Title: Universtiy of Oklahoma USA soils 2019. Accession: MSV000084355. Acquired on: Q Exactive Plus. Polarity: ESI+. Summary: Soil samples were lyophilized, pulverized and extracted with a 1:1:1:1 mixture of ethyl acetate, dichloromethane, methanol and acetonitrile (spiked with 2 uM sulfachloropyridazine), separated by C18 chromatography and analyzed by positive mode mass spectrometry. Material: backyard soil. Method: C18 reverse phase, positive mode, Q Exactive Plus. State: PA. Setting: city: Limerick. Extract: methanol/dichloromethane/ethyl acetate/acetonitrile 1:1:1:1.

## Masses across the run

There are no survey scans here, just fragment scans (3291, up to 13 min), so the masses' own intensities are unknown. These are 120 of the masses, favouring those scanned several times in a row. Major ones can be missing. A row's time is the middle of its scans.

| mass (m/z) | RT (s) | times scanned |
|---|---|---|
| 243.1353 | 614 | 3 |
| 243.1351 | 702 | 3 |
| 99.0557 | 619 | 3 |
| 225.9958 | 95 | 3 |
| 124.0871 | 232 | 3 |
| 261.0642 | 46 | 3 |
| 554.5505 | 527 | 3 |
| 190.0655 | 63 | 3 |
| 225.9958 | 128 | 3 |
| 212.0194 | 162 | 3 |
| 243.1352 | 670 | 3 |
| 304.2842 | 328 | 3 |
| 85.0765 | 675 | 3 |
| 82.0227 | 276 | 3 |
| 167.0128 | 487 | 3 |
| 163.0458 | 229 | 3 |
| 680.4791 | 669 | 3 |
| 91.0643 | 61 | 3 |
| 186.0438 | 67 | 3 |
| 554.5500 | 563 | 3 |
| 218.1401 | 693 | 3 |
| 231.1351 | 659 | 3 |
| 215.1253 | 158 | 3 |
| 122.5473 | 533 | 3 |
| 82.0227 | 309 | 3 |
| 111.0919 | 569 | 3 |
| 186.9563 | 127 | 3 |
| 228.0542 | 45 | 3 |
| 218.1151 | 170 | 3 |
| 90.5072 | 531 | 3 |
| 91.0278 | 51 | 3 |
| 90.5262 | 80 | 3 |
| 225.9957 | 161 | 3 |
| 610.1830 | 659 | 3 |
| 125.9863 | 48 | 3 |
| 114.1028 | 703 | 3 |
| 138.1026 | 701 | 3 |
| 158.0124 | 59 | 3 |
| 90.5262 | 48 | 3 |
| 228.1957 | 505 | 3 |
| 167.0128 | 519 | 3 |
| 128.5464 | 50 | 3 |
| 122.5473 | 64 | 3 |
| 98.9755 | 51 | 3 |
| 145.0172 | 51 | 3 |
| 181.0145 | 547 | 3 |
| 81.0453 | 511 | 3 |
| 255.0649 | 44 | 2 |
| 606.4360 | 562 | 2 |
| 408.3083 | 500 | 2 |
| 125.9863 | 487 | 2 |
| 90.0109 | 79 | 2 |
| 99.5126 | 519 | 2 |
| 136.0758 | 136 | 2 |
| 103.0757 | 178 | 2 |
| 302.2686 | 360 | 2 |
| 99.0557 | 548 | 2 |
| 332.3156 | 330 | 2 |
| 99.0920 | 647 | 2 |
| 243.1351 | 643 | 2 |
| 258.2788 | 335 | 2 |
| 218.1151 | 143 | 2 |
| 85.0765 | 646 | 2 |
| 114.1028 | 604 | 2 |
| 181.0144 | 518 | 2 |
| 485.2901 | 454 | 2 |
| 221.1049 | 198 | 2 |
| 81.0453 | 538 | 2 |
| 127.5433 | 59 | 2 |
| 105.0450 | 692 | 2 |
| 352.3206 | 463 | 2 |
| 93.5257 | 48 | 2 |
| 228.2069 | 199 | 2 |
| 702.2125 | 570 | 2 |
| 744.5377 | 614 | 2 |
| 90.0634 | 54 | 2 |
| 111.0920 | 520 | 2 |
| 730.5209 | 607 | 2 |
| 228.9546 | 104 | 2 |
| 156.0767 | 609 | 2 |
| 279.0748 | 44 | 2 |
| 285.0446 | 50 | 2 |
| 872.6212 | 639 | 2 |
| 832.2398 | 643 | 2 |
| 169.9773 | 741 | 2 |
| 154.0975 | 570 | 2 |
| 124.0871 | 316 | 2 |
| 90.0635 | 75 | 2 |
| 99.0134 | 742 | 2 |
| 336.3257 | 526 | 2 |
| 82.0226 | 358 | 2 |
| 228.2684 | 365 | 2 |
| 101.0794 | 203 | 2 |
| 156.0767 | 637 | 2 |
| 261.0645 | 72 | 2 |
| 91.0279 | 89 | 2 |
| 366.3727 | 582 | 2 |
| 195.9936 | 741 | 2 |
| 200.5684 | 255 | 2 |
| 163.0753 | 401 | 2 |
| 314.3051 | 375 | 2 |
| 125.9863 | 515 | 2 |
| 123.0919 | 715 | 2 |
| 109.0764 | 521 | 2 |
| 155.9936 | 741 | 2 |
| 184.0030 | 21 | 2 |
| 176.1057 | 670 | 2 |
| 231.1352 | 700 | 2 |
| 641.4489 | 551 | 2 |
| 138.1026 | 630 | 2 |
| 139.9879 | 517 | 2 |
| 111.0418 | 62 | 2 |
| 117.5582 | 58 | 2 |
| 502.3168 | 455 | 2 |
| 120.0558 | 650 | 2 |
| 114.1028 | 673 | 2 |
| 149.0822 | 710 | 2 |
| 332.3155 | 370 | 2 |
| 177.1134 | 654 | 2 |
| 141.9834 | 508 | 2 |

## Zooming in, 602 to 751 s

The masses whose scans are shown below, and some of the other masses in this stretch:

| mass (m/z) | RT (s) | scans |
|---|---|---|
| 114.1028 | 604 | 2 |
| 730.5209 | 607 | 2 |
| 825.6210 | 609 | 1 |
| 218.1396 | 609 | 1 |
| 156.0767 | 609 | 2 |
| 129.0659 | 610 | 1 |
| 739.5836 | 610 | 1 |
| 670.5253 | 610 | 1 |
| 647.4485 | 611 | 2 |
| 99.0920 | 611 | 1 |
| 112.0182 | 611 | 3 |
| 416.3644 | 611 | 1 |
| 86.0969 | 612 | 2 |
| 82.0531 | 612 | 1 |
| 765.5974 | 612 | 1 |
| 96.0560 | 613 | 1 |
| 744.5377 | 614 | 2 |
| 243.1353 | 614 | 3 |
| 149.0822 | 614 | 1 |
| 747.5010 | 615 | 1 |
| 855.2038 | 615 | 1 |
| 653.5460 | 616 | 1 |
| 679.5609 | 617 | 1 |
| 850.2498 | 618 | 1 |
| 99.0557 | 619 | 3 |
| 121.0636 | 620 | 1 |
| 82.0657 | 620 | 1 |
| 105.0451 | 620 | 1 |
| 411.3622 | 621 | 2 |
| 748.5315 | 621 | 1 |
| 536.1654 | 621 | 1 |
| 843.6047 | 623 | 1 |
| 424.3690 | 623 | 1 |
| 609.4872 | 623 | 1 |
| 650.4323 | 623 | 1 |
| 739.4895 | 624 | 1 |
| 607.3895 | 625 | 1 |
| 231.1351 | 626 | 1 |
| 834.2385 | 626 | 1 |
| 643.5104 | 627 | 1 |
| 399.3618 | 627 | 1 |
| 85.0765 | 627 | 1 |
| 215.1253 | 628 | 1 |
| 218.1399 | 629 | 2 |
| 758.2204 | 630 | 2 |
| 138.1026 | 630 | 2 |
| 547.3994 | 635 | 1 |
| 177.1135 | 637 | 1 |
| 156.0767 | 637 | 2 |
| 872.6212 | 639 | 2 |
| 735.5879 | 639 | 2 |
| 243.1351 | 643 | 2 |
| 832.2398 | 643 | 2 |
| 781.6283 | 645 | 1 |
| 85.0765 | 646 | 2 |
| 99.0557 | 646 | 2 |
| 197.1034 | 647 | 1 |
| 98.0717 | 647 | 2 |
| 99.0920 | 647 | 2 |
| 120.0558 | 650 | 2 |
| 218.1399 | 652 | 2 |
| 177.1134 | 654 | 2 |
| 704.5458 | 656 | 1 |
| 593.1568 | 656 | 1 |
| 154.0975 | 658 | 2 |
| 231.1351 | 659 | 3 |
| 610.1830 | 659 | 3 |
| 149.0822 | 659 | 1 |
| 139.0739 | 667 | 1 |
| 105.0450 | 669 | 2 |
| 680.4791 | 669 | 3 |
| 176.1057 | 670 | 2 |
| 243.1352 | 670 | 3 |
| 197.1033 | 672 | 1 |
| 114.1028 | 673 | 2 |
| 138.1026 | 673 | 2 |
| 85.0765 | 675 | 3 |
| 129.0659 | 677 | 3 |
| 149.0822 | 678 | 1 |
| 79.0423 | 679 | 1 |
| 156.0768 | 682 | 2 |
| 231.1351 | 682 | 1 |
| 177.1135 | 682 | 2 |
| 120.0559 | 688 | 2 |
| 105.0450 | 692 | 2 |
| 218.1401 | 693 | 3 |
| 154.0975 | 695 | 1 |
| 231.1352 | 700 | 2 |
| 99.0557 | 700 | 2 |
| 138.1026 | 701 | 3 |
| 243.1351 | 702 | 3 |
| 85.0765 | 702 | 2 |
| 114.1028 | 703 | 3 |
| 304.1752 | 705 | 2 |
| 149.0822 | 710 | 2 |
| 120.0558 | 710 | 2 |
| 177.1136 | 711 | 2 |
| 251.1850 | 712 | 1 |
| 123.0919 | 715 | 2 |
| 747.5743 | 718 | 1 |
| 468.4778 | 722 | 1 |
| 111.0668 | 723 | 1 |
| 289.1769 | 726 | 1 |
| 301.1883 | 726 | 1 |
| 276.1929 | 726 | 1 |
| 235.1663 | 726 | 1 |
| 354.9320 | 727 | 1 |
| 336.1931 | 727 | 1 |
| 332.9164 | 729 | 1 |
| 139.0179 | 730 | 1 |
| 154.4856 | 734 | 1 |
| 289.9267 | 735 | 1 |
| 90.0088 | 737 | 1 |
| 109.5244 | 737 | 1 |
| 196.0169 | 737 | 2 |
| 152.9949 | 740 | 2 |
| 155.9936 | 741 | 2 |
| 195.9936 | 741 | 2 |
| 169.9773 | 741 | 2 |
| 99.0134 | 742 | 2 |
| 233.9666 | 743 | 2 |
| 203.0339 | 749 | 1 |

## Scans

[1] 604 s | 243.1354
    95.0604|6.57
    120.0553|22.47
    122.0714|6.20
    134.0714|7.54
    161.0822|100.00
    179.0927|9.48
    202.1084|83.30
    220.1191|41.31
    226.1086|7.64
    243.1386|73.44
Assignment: By mass alone: 161.0822 C8H9N4+, 134.0714 C7H8N3+, 122.0714 C6H8N3+, 120.0553 C6H6N3+, 95.0604 C5H7N2+. No formula scored well. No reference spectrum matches.

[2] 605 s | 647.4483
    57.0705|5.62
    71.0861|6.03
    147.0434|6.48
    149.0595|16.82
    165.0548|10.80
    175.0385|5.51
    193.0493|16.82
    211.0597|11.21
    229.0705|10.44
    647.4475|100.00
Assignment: Ion formula probably C36H64NaO8+. Another ion of the same compound would help confirm this. Estimated probability 0.69.
Fragment ions: 647.4475 C36H64NaO8+ precursor; 229.0705 C10H13O6+; 211.0597 C10H11O5+; 193.0493 C10H9O4+; 175.0385 C10H7O3+; 165.0548 C9H9O3+; 149.0595 C9H9O2+; 147.0434 C9H7O2+; 71.0861 C5H11+; 57.0705 C4H9+

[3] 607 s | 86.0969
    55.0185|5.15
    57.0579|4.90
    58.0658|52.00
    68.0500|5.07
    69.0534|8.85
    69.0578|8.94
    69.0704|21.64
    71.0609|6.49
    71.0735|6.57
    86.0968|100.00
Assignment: C5H12N+; most likely C5H11N as [M+H]+. No structure assigned. Estimated probability 0.79.
Ranked candidates for C5H11N [M+H]+: 0.06 pentan-3-imine, CCC(=N)CC; 0.04 pentan-2-imine, CCCC(C)=N; 0.90 something else
Fragment ions: 86.0968 C5H12N+ precursor; 69.0704 C5H9+ loss of NH3; 58.0658 C3H8N+ loss of C2H4

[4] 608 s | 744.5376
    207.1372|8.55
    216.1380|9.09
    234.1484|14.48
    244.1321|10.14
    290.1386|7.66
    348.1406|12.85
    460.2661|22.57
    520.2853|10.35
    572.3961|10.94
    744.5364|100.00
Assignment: No formula scored well. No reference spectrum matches.

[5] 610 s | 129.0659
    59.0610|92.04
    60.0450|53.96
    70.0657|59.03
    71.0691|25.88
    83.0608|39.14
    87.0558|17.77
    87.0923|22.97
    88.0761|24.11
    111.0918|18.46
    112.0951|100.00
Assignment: The ion is C5H9N2O2+. Estimated probability 0.99.
Fragment ions: 87.0558 C3H7N2O+ loss of C2H2O; 83.0608 C4H7N2+ loss of CH2O2; 70.0657 C4H8N+ loss of CHNO2; 60.0450 C2H6NO+ loss of C3H3NO; 59.0610 C2H7N2+ loss of C3H2O2

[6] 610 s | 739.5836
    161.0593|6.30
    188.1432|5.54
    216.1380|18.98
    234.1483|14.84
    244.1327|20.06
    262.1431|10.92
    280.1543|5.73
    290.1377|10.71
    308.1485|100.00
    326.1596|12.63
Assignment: No formula scored well. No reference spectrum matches.

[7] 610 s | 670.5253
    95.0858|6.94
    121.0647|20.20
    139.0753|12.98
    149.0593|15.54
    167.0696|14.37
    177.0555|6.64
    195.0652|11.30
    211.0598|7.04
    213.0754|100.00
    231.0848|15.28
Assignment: C38H72NO8+; most likely C38H68O8 as [M+NH4]+. No structure assigned. Estimated probability 0.89.
Fragment ions: 213.0754 C10H13O5+; 211.0598 C10H11O5+; 195.0652 C10H11O4+; 177.0555 C10H9O3+; 167.0696 C9H11O3+; 149.0593 C9H9O2+; 139.0753 C8H11O2+; 121.0647 C8H9O+; 95.0858 C7H11+

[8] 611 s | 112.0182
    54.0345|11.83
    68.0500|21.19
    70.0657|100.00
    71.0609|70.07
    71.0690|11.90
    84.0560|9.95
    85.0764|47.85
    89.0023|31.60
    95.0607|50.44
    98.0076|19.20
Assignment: No formula scored well. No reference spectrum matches.

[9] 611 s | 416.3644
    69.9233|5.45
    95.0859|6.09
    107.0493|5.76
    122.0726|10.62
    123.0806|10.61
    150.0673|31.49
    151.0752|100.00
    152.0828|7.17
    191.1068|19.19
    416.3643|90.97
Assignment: By mass alone: 123.0806 C8H11O+, 107.0493 C7H7O+, 95.0859 C7H11+. No formula scored well. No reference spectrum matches.

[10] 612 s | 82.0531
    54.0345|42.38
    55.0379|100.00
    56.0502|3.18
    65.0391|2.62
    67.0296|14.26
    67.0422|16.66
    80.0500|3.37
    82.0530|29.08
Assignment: By mass alone: 67.0296 C3H3N2+, 54.0345 C3H4N+. No formula scored well. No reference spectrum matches.

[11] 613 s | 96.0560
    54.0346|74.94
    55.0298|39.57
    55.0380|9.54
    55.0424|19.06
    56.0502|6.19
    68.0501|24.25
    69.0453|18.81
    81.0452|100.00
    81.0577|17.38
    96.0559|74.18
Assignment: Ion formula probably C4H6N3+. Estimated probability 0.70.
Ranked candidates for C4H5N3 [M+H]+: 0.14 2-aminopyrimidine, Nc1ncccn1; 0.86 something else
Fragment ions: 96.0559 C4H6N3+ precursor; 69.0453 C3H5N2+ loss of HCN; 56.0502 C3H6N+ loss of CN2; 55.0298 C2H3N2+ loss of C2H3N; 54.0346 C3H4N+ loss of CH2N2

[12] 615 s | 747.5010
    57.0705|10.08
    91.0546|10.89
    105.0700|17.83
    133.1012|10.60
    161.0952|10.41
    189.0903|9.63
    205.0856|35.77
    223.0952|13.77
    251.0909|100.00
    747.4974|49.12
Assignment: By mass alone: 133.1012 C10H13+, 105.0700 C8H9+, 91.0546 C7H7+, 57.0705 C4H9+. No formula scored well. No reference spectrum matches.

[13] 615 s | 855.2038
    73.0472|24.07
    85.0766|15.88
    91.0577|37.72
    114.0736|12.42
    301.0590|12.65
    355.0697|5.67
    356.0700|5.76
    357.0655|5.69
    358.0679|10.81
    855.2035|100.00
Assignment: By mass alone: 85.0766 C4H9N2+. No formula scored well. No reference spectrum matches.

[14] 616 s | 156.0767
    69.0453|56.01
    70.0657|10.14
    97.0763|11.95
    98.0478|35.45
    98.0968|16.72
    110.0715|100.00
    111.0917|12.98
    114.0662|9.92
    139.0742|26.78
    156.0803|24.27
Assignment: [M+H]+ of C6H9N3O2, probably histidine, NC(Cc1c[nH]cn1)C(=O)O. Estimated probability 0.76.
Ranked candidates for C6H9N3O2 [M+H]+: 0.76 histidine, NC(Cc1c[nH]cn1)C(=O)O; 0.24 something else
Fragment ions: 139.0742 C6H9N3O+•; 114.0662 C4H8N3O+ loss of C2H2O; 110.0715 C5H8N3+ histidine immonium; 97.0763 C5H9N2+ loss of CHNO2; 70.0657 C4H8N+ loss of C2H2N2O2; 69.0453 C3H5N2+ loss of C3H5NO2

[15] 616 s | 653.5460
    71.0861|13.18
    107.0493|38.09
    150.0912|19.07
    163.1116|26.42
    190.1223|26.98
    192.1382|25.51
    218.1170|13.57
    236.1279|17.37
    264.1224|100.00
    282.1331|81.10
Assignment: Ion formula probably C38H73N2O6+. The call may need more than this one scan. Estimated probability 0.57.
Fragment ions: 282.1331 C14H20NO5+; 264.1224 C14H18NO4+; 236.1279 C13H18NO3+; 218.1170 C13H16NO2+; 192.1382 C12H18NO+; 190.1223 C12H16NO+; 163.1116 C11H15O+; 150.0912 C9H12NO+; 107.0493 C7H7O+; 71.0861 C5H11+

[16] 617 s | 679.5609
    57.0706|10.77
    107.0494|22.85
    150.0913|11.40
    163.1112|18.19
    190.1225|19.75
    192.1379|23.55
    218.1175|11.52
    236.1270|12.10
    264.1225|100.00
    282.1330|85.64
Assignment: By mass alone: 107.0494 C7H7O+, 57.0706 C4H9+. No formula scored well. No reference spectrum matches.

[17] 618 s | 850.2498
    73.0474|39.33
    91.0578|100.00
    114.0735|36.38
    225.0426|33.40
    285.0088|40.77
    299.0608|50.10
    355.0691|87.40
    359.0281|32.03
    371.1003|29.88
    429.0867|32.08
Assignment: Reads as siloxane background ion. Estimated probability 0.95.

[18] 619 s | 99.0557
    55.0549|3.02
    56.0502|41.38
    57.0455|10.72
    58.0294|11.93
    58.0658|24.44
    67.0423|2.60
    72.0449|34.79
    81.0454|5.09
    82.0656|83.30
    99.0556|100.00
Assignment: C4H7N2O+; most likely C4H6N2O as [M+H]+. No structure assigned.

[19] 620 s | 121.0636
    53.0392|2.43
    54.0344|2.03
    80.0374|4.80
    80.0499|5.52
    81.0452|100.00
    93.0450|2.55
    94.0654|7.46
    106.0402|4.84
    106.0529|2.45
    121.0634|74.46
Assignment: By mass alone: 81.0452 C4H5N2+, 80.0499 C5H6N+. No formula scored well. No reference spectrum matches.

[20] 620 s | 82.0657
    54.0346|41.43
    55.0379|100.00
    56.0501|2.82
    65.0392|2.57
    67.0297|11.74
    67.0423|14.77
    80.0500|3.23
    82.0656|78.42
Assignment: C5H8N+; most likely C5H7N as [M+H]+. No structure assigned.

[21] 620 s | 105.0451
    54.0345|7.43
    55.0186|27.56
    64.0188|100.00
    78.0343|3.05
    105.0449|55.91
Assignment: Ion formula probably C6H5N2+. A better scan would help confirm this. Estimated probability 0.89.
Fragment ions: 105.0449 C6H5N2+ precursor; 64.0188 C4H2N+ loss of C2H3N

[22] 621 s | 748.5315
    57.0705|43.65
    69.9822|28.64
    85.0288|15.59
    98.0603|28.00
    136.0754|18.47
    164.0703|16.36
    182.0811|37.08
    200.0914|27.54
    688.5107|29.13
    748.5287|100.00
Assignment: Mass differences fit C2H4O2 to 688.5107. By mass alone: 98.0603 C5H8NO+, 85.0288 C4H5O2+, 57.0705 C4H9+. No formula scored well. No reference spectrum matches.

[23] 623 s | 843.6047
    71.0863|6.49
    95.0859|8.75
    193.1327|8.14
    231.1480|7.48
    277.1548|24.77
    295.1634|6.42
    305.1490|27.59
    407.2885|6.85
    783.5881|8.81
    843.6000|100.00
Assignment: By mass alone: 95.0859 C7H11+, 71.0863 C5H11+. No formula scored well. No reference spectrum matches.

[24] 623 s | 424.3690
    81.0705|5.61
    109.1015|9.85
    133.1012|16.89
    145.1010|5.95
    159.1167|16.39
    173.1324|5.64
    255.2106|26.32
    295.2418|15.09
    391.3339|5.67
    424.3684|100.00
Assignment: By mass alone: 173.1324 C13H17+, 159.1167 C12H15+, 145.1010 C11H13+, 133.1012 C10H13+, 109.1015 C8H13+, 81.0705 C6H9+. Ranked ion formulas (unconfirmed): C28H46N3+, score 0.38. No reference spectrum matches.

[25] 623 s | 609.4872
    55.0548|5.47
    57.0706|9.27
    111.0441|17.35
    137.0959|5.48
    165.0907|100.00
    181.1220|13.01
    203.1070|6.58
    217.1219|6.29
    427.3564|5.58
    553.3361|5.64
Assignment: Ion formula probably C40H65O4+. A better scan would help confirm this. Estimated probability 0.79.
Fragment ions: 427.3564 C29H47O2+ loss of C11H18O2; 217.1219 C14H17O2+; 203.1070 C13H15O2+; 181.1220 C11H17O2+; 165.0907 C10H13O2+; 137.0959 C9H13O+; 111.0441 C6H7O2+; 57.0706 C4H9+; 55.0548 C4H7+

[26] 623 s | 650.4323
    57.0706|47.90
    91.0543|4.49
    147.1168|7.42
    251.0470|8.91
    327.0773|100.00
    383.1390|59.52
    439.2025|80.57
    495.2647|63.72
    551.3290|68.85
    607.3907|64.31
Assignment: By mass alone: 147.1168 C11H15+, 57.0706 C4H9+. No formula scored well. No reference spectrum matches.

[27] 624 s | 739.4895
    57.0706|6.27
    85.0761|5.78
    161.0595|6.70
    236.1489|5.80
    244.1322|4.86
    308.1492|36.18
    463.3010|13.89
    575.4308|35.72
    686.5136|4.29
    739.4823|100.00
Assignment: By mass alone: 85.0761 C4H9N2+, 57.0706 C4H9+. No formula scored well. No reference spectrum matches.

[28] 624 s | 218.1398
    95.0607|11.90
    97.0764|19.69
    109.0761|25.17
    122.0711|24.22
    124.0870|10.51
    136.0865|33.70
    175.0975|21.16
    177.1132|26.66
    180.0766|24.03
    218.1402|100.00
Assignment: The ion is C11H16N5+. A better scan would help confirm this. Estimated probability 0.96.
Fragment ions: 218.1402 C11H16N5+ precursor; 175.0975 C9H11N4+ loss of C2H5N; 136.0865 C7H10N3+ loss of C4H6N2; 124.0870 C6H10N3+ loss of C5H6N2; 122.0711 C6H8N3+ loss of C5H8N2; 109.0761 C6H9N2+ loss of C5H7N3; 97.0764 C5H9N2+ loss of C6H7N3; 95.0607 C5H7N2+ loss of C6H9N3

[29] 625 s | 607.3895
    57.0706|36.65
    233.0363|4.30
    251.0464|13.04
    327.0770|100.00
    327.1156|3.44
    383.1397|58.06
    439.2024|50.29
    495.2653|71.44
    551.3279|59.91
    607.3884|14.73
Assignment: C38H56O4P+; most likely C38H55O4P as [M+H]+. No structure assigned. Estimated probability 0.97. Class: Organic phosphoric acids and derivatives.
Ranked candidates for C38H55O4P [M+H]+: 0.15 CC(C)(C)c1ccc(OP(=O)(Oc2ccc(C(C)(C)C)cc2C(C)(C)C)Oc2ccc(C(C)(C)C)cc2C(C)(C)C)cc1 (in silico); 0.14 (2-tert-butylphenyl) bis(2,4-ditert-butylphenyl) phosphate, CC(C)(C)c1ccc(OP(=O)(Oc2ccccc2C(C)(C)C)Oc2ccc(C(C)(C)C)cc2C(C)(C)C)c(C(C)(C)C)c1; 0.71 something else
Fragment ions: 607.3884 C38H56O4P+ precursor; 551.3279 C34H48O4P+ loss of C4H8; 495.2653 C30H40O4P+ loss of C8H16; 439.2024 C26H32O4P+ loss of C12H24; 383.1397 C22H24O4P+; 251.0464 C12H12O4P+; 233.0363 C12H10O3P+; 57.0706 C4H9+

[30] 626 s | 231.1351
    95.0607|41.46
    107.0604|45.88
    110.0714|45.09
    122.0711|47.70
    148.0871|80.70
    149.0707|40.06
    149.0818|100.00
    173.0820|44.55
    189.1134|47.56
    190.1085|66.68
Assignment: By mass alone: 148.0871 C8H10N3+, 122.0711 C6H8N3+, 110.0714 C5H8N3+, 95.0607 C5H7N2+. Ranked ion formulas (unconfirmed): C11H15N6+, score 0.37. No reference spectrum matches.

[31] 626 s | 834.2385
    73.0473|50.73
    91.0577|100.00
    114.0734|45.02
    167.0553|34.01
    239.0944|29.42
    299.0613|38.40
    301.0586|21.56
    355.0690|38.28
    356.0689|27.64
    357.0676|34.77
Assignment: Reads as siloxane background ion. Estimated probability 0.95.

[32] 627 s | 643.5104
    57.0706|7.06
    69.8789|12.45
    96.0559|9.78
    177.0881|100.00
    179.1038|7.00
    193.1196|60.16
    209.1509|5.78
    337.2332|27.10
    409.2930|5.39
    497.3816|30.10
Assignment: By mass alone: 96.0559 C4H6N3+, 57.0706 C4H9+. No formula scored well. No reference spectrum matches.

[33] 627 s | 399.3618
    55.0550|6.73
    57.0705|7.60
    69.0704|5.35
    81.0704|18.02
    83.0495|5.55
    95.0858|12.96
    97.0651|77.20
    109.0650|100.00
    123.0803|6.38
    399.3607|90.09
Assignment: [M+H]+ of C28H46O; best candidate, uncertain: campest-4-en-3-one, CC(C)C(C)CCC(C)C1CCC2C3CCC4=CC(=O)CCC4(C)C3CCC12C. Estimated probability 0.66. Class: Steroids and steroid derivatives.
Ranked candidates for C28H46O [M+H]+: 0.66 campest-4-en-3-one, CC(C)C(C)CCC(C)C1CCC2C3CCC4=CC(=O)CCC4(C)C3CCC12C; 0.03 CCC(C)CCCC(C)C1CCC2C3CCC4=CC(=O)CCC4(C)C3CCC12C; 0.31 something else
Fragment ions: 399.3607 C28H47O+ precursor; 123.0803 C8H11O+; 109.0650 C7H9O+; 97.0651 C6H9O+; 95.0858 C7H11+; 83.0495 C5H7O+; 81.0704 C6H9+; 69.0704 C5H9+; 57.0705 C4H9+; 55.0550 C4H7+

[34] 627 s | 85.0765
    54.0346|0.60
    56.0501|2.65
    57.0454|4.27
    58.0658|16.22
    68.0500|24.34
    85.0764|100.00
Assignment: C4H9N2+; most likely C4H8N2 as [M+H]+. No structure assigned. Estimated probability 0.71.
Ranked candidates for C4H8N2 [M+H]+: 0.11 4-aminobutanenitrile, N#CCCCN; 0.04 2-methylpropane-1,3-diimine, CC(C=N)C=N; 0.85 something else
Fragment ions: 85.0764 C4H9N2+ precursor; 68.0500 C4H6N+ loss of NH3; 58.0658 C3H8N+ loss of HCN; 57.0454 C2H5N2+ loss of C2H4; 56.0501 C3H6N+ loss of CH3N

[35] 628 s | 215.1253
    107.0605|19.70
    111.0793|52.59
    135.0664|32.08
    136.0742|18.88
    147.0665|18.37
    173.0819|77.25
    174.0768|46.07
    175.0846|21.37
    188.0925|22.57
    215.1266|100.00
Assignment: By mass alone: 107.0605 C6H7N2+. No formula scored well. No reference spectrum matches.

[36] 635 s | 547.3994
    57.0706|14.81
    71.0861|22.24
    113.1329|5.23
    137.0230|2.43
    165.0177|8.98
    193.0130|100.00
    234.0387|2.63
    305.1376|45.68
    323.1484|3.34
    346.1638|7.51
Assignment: C33H55O6+; most likely C33H54O6 as [M+H]+. No structure assigned. Estimated probability 0.99. Class: Benzene and substituted derivatives.
Fragment ions: 305.1376 C17H21O5+; 193.0130 C9H5O5+; 165.0177 C8H5O4+; 113.1329 C8H17+; 71.0861 C5H11+; 57.0706 C4H9+

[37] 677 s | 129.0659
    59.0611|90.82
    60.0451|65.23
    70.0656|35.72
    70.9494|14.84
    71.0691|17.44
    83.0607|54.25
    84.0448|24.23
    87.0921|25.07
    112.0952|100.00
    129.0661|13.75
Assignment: The ion is C5H9N2O2+. Estimated probability 0.99.
Fragment ions: 129.0661 C5H9N2O2+ precursor; 84.0448 C4H6NO+ loss of CH3NO; 83.0607 C4H7N2+ loss of CH2O2; 70.0656 C4H8N+ loss of CHNO2; 60.0451 C2H6NO+ loss of C3H3NO; 59.0611 C2H7N2+ loss of C3H2O2

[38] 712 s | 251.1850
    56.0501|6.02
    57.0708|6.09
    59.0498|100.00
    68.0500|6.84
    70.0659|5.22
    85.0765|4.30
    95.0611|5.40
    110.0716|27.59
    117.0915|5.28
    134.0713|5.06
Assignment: Ion formula probably C12H27O5+. Estimated probability 0.65. Class: Organooxygen compounds.
Ranked candidates for C12H26O5 [M+H]+: 0.39 Tetrapropylene glycol, CC(O)COC(C)COC(C)COC(C)CO; 0.03 3-[3-[3-(3-hydroxypropoxy)propoxy]propoxy]propan-1-ol, OCCCOCCCOCCCOCCCO; 0.58 something else
Fragment ions: 117.0915 C6H13O2+ loss of C6H14O3; 59.0498 C3H7O+ loss of C9H20O4; 57.0708 C4H9+ loss of C8H18O5

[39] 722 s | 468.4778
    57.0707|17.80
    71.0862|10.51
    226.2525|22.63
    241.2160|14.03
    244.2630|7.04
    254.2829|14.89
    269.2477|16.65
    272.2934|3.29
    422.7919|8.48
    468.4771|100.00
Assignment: By mass alone: 71.0862 C5H11+. No formula scored well. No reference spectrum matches.

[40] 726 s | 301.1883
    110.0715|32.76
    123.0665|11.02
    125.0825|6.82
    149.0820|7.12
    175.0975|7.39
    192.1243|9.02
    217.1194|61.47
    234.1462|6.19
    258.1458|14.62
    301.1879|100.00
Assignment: Ion formula probably C14H21N8+. Estimated probability 0.66.
Fragment ions: 301.1879 C14H21N8+ precursor; 258.1458 C12H16N7+ loss of C2H5N; 234.1462 C10H16N7+ loss of C4H5N; 217.1194 C10H13N6+ loss of C4H8N2; 192.1243 C9H14N5+ loss of C5H7N3; 175.0975 C9H11N4+ loss of C5H10N4; 149.0820 C7H9N4+ loss of C7H12N4; 125.0825 C5H9N4+ loss of C9H12N4; 123.0665 C5H7N4+ loss of C9H14N4; 110.0715 C5H8N3+ loss of C9H13N5

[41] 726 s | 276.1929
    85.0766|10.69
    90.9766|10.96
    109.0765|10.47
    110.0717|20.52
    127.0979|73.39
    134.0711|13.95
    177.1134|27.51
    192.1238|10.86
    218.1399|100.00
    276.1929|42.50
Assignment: By mass alone: 127.0979 C5H11N4+, 85.0766 C4H9N2+. No formula scored well. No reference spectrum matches.

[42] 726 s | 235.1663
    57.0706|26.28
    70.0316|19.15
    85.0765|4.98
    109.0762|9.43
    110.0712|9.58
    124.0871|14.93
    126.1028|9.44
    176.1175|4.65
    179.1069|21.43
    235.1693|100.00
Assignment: By mass alone: 126.1028 C6H12N3+, 124.0871 C6H10N3+, 110.0712 C5H8N3+, 85.0765 C4H9N2+, 57.0706 C4H9+. No formula scored well. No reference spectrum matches.

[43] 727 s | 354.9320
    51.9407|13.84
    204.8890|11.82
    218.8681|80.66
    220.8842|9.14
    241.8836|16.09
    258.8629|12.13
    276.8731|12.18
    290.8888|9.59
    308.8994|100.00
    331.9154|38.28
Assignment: Reads as inorganic or metal-containing ion. Estimated probability 0.80.

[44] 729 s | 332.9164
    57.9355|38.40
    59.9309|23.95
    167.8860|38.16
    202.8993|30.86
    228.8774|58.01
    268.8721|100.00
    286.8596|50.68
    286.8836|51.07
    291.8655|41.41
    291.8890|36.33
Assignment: Reads as inorganic or metal-containing ion. Estimated probability 0.80.

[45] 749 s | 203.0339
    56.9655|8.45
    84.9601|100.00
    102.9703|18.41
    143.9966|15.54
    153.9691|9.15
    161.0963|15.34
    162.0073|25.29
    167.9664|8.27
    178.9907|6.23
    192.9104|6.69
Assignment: Reads as inorganic or metal-containing ion. Estimated probability 0.80.

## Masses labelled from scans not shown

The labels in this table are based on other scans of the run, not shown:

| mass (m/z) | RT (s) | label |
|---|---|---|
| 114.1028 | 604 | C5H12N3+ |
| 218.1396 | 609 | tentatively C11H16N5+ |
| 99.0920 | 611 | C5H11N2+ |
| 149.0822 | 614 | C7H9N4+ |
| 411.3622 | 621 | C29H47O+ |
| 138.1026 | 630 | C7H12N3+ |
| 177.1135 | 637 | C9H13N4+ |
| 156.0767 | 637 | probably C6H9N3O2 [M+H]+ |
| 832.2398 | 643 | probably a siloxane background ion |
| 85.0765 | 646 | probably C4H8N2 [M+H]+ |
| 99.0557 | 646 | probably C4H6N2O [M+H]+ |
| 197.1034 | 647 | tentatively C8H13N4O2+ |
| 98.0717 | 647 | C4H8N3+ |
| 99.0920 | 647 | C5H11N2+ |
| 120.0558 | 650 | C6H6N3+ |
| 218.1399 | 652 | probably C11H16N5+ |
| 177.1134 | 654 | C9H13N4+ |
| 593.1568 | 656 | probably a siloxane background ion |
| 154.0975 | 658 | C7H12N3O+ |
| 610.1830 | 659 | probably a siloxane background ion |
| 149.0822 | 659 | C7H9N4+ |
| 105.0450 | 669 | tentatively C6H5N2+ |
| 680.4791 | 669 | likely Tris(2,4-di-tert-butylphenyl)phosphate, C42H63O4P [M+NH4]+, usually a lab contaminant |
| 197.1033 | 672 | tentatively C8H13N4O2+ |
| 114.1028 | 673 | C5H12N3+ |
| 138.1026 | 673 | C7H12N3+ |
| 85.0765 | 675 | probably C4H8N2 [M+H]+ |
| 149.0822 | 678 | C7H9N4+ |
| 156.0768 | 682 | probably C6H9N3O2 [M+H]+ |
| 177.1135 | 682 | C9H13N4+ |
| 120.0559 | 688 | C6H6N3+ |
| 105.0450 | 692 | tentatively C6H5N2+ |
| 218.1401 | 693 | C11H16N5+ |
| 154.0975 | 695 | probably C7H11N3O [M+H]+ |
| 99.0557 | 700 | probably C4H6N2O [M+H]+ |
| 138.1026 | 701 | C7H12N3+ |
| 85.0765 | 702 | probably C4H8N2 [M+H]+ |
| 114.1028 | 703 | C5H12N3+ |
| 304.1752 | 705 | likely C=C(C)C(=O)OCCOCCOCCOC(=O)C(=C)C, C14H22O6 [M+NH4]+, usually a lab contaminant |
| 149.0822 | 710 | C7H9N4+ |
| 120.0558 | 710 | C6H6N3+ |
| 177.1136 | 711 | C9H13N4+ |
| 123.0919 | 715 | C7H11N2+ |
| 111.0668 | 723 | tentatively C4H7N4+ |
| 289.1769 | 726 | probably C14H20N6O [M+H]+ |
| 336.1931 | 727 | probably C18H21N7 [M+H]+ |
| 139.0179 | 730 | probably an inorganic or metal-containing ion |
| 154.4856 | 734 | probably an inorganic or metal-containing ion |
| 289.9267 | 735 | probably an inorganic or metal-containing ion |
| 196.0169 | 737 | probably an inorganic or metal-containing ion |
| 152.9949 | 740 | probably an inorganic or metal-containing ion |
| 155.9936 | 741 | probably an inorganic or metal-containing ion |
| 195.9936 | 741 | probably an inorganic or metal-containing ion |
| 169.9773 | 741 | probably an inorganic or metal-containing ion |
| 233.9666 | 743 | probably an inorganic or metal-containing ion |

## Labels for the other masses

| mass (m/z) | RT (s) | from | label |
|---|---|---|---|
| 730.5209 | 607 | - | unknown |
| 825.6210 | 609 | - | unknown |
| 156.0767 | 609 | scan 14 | likely histidine, C6H9N3O2 [M+H]+ |
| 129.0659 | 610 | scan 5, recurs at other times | C5H9N2O2+ (perhaps background, or a peak's tail) |
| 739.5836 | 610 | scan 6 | unknown |
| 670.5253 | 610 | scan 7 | probably C38H68O8 [M+NH4]+ |
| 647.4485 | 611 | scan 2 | tentatively C36H64NaO8+ |
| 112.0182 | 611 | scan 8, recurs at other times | unknown (perhaps background, or a peak's tail) |
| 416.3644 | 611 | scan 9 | unknown |
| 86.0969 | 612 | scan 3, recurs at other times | probably C5H11N [M+H]+ (perhaps background, or a peak's tail) |
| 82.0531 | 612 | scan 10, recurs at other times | unknown (perhaps background, or a peak's tail) |
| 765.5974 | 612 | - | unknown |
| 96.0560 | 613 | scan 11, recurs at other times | tentatively C4H6N3+ (perhaps background, or a peak's tail) |
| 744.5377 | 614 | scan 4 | unknown |
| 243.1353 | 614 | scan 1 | unknown |
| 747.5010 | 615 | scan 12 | unknown |
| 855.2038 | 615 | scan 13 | unknown |
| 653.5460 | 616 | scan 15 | tentatively C38H73N2O6+ |
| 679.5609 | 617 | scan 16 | unknown |
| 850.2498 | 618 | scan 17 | probably a siloxane background ion |
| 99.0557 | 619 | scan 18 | probably C4H6N2O [M+H]+ |
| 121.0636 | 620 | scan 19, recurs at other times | unknown (perhaps background, or a peak's tail) |
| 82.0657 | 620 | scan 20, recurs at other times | probably C5H7N [M+H]+ (perhaps background, or a peak's tail) |
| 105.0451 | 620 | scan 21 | tentatively C6H5N2+ |
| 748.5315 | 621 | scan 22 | unknown |
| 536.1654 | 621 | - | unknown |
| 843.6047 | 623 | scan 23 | unknown |
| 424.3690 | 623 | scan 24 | unknown |
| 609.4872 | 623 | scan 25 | tentatively C40H65O4+ |
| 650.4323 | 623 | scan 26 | unknown |
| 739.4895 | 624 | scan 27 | unknown |
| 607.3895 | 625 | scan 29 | probably C38H55O4P [M+H]+ |
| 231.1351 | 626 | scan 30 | unknown |
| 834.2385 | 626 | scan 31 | probably a siloxane background ion |
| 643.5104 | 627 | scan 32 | unknown |
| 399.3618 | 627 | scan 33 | tentatively campest-4-en-3-one, C28H46O [M+H]+ |
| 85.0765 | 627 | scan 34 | probably C4H8N2 [M+H]+ |
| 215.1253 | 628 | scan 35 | unknown |
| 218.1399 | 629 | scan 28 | probably C11H16N5+ |
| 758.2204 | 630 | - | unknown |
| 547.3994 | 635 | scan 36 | probably C33H54O6 [M+H]+ |
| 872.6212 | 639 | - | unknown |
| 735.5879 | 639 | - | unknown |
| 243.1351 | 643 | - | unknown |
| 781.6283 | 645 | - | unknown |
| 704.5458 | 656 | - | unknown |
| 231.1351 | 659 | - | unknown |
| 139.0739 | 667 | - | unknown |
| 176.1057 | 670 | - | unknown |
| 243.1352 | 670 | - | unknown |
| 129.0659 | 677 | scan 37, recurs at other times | C5H9N2O2+ (perhaps background, or a peak's tail) |
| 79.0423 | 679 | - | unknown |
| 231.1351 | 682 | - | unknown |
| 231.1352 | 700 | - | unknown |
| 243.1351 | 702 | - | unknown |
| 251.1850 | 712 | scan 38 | tentatively C12H27O5+ |
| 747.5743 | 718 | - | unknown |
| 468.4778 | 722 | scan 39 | unknown |
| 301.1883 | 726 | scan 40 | tentatively C14H21N8+ |
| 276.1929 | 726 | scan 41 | unknown |
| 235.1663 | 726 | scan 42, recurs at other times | unknown (perhaps background, or a peak's tail) |
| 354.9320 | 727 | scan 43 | probably an inorganic or metal-containing ion |
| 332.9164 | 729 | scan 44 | probably an inorganic or metal-containing ion |
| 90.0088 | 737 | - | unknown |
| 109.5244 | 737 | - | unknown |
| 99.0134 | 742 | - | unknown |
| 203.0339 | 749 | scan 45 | probably an inorganic or metal-containing ion |